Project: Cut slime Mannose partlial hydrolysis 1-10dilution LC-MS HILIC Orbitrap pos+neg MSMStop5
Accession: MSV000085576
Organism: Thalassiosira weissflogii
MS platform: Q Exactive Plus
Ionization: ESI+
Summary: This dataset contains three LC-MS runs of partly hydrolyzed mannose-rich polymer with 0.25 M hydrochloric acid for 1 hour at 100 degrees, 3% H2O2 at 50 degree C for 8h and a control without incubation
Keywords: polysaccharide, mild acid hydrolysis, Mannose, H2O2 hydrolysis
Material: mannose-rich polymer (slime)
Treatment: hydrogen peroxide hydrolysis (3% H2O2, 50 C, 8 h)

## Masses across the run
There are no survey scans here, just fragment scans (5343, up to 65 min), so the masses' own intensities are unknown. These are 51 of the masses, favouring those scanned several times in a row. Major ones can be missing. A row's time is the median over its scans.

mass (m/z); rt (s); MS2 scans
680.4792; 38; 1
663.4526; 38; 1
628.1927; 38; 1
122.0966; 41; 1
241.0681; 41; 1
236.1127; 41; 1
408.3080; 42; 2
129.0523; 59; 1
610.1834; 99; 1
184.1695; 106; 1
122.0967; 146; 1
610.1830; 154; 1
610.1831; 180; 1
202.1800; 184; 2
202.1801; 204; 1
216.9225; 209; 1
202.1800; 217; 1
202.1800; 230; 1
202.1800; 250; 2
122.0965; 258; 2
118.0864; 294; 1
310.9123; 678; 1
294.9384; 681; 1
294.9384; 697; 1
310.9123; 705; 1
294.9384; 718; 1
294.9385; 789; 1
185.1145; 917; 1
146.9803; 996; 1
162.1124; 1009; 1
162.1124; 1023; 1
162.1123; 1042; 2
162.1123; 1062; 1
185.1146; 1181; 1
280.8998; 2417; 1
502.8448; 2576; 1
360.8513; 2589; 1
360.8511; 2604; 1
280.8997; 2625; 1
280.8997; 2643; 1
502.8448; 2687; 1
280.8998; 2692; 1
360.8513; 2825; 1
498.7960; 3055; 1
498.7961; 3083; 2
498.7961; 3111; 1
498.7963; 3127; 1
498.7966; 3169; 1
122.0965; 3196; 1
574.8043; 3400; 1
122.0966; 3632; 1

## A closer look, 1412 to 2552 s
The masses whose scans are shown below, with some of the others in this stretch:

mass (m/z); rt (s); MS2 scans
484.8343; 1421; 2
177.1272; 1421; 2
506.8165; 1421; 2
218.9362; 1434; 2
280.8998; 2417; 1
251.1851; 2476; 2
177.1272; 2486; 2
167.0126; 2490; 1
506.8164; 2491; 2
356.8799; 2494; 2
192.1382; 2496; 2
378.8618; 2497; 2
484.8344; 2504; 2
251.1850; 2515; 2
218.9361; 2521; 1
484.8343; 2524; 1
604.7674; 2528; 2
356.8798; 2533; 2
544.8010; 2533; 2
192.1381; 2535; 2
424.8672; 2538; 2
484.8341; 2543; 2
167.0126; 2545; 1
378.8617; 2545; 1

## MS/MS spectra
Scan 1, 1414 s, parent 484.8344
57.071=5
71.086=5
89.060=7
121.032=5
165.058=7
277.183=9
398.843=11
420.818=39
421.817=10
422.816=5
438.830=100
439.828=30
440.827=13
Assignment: Likely inorganic or metal-containing ion.

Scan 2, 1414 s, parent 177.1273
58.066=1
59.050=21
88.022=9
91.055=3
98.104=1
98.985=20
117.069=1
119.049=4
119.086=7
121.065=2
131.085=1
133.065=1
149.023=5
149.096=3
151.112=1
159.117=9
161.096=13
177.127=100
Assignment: Ion C12H17O+, likely [M+H]+ of C12H16O; structure open.
Assigned peaks: 59.050 C3H7O+ | 91.055 C7H7+ (loss of C5H10O) | 117.069 C9H9+ (loss of C3H8O) | 119.049 C8H7O+ (loss of C4H10) | 119.086 C9H11+ (loss of C3H6O) | 121.065 C8H9O+ (loss of C4H8) | 131.085 C10H11+ (loss of C2H6O) | 133.065 C9H9O+ (loss of C3H8) | 149.096 C10H13O+ (loss of C2H4) | 159.117 C12H15+ (loss of H2O) | 161.096 C11H13O+ (loss of CH4) | 177.127 C12H17O+ precursor

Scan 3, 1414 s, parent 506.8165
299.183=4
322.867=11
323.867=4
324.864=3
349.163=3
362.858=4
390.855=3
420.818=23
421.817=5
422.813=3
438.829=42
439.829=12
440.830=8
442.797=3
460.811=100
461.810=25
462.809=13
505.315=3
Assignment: Likely inorganic or metal-containing ion.

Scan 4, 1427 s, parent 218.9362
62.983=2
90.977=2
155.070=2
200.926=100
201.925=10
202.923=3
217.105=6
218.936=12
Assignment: Likely inorganic or metal-containing ion.

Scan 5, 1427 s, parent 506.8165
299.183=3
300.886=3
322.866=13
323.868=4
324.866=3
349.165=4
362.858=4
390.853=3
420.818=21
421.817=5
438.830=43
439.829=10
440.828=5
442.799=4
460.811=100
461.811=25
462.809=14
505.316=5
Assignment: Likely inorganic or metal-containing ion.

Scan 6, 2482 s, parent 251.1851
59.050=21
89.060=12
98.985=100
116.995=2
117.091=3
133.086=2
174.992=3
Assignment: Composition C12H27O5+; not identified further. Much of the strong signal is not assigned to this ion.

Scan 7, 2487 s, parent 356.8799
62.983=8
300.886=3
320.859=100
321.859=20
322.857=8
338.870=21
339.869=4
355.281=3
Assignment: Likely inorganic or metal-containing ion.

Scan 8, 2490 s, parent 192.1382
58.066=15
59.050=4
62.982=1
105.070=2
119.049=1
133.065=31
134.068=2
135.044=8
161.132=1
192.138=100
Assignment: Ion C12H18NO+, likely [M+H]+ of C12H17NO; structure open.
Assigned peaks: 58.066 C3H8N+ | 59.050 C3H7O+ | 105.070 C8H9+ (loss of C4H9NO) | 133.065 C9H9O+ (loss of C3H9N) | 192.138 C12H18NO+ precursor

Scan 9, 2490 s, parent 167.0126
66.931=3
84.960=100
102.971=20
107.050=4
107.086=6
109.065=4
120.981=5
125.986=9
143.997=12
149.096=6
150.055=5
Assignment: Likely inorganic or metal-containing ion.

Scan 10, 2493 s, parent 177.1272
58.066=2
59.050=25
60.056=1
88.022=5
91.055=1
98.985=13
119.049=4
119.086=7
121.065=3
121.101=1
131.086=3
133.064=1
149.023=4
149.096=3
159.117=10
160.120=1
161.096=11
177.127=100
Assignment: Ion C12H17O+, likely [M+H]+ of C12H16O; structure open.
Assigned peaks: 59.050 C3H7O+ | 119.049 C8H7O+ (loss of C4H10) | 119.086 C9H11+ (loss of C3H6O) | 121.065 C8H9O+ (loss of C4H8) | 131.086 C10H11+ (loss of C2H6O) | 149.096 C10H13O+ (loss of C2H4) | 159.117 C12H15+ (loss of H2O) | 161.096 C11H13O+ (loss of CH4) | 177.127 C12H17O+ precursor

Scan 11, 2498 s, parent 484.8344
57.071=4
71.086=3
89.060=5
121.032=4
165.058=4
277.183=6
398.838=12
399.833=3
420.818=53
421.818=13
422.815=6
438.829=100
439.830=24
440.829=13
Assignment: Likely inorganic or metal-containing ion.

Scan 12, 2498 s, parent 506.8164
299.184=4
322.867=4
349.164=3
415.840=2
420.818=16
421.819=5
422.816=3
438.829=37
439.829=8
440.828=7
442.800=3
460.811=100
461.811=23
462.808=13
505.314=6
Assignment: Likely inorganic or metal-containing ion.

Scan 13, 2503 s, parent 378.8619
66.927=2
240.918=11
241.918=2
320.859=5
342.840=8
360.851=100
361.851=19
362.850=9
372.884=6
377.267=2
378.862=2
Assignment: Likely inorganic or metal-containing ion.

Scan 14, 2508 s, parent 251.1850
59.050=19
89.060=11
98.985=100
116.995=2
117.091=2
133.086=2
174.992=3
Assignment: Composition C12H27O5+; not identified further. Much of the strong signal is not assigned to this ion.

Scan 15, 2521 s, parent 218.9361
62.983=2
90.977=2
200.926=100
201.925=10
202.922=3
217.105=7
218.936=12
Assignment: Likely inorganic or metal-containing ion.

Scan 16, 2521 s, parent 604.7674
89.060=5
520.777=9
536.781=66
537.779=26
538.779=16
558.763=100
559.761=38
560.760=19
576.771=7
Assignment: Likely inorganic or metal-containing ion.

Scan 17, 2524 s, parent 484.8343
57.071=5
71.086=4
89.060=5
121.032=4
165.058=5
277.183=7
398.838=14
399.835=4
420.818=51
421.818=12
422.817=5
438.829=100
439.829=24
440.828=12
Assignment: Likely inorganic or metal-containing ion.

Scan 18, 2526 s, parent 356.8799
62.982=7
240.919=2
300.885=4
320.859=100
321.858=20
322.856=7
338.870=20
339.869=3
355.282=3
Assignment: Likely inorganic or metal-containing ion.

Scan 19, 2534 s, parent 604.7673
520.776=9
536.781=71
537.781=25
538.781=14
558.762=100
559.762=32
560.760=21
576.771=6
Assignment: Likely inorganic or metal-containing ion.

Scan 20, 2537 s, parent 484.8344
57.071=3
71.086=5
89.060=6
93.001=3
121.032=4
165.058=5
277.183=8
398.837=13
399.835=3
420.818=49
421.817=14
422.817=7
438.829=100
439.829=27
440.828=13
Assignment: Likely inorganic or metal-containing ion.

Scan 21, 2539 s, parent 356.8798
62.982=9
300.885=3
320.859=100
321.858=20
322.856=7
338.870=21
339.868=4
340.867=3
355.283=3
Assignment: Likely inorganic or metal-containing ion.

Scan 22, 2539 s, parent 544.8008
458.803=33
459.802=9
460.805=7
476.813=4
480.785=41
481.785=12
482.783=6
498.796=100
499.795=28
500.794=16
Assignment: Likely inorganic or metal-containing ion.

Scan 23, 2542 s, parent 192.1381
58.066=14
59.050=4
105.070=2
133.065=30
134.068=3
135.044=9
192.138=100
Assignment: Ion C12H18NO+, likely [M+H]+ of C12H17NO; structure open.
Assigned peaks: 58.066 C3H8N+ | 59.050 C3H7O+ | 105.070 C8H9+ (loss of C4H9NO) | 133.065 C9H9O+ (loss of C3H9N) | 192.138 C12H18NO+ precursor

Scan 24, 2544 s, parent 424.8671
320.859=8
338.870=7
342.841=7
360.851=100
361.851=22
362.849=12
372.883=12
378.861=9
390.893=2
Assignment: Likely inorganic or metal-containing ion.

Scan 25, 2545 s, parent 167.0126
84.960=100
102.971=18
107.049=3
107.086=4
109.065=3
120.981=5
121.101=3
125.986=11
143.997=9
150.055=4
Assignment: Probably not a sample metabolite as such: calcium adduct ion, CaC3H8N2O2Na+.

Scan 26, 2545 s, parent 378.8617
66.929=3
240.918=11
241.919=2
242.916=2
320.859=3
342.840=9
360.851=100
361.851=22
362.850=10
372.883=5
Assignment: Likely inorganic or metal-containing ion.

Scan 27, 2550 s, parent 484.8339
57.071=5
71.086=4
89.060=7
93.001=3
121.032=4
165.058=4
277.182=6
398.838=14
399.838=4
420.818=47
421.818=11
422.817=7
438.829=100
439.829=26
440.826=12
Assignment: Likely inorganic or metal-containing ion.

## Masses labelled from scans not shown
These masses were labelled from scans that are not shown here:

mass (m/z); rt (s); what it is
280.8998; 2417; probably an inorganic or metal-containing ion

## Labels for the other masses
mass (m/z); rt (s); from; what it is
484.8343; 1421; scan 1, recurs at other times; probably an inorganic or metal-containing ion (perhaps background, or a peak's tail)
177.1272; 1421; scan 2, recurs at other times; probably C12H16O [M+H]+ (perhaps background, or a peak's tail)
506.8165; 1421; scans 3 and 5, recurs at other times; probably an inorganic or metal-containing ion (perhaps background, or a peak's tail)
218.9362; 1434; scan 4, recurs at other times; probably an inorganic or metal-containing ion (perhaps background, or a peak's tail)
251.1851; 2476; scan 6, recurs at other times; probably C12H27O5+ (the spectrum may be mixed) (perhaps background, or a peak's tail)
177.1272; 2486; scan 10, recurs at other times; probably C12H16O [M+H]+ (perhaps background, or a peak's tail)
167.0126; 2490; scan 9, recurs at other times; probably an inorganic or metal-containing ion (perhaps background, or a peak's tail)
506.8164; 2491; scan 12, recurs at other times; probably an inorganic or metal-containing ion (perhaps background, or a peak's tail)
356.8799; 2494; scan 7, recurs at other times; probably an inorganic or metal-containing ion (perhaps background, or a peak's tail)
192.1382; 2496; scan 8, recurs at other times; probably C12H17NO [M+H]+ (perhaps background, or a peak's tail)
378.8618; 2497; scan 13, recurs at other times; probably an inorganic or metal-containing ion (perhaps background, or a peak's tail)
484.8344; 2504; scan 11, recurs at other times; probably an inorganic or metal-containing ion (perhaps background, or a peak's tail)
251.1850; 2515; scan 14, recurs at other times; probably C12H27O5+ (the spectrum may be mixed) (perhaps background, or a peak's tail)
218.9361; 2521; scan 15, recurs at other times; probably an inorganic or metal-containing ion (perhaps background, or a peak's tail)
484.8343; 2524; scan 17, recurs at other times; probably an inorganic or metal-containing ion (perhaps background, or a peak's tail)
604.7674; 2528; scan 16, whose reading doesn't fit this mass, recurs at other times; unlabelled (perhaps background, or a peak's tail)
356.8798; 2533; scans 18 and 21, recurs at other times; probably an inorganic or metal-containing ion (perhaps background, or a peak's tail)
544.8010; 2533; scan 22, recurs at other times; probably an inorganic or metal-containing ion (perhaps background, or a peak's tail)
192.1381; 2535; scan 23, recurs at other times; probably C12H17NO [M+H]+ (perhaps background, or a peak's tail)
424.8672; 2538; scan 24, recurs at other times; probably an inorganic or metal-containing ion (perhaps background, or a peak's tail)
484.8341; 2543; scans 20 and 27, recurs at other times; probably an inorganic or metal-containing ion (perhaps background, or a peak's tail)
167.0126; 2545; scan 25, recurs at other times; probably a calcium adduct ion (perhaps background, or a peak's tail)
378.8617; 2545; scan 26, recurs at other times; probably an inorganic or metal-containing ion (perhaps background, or a peak's tail)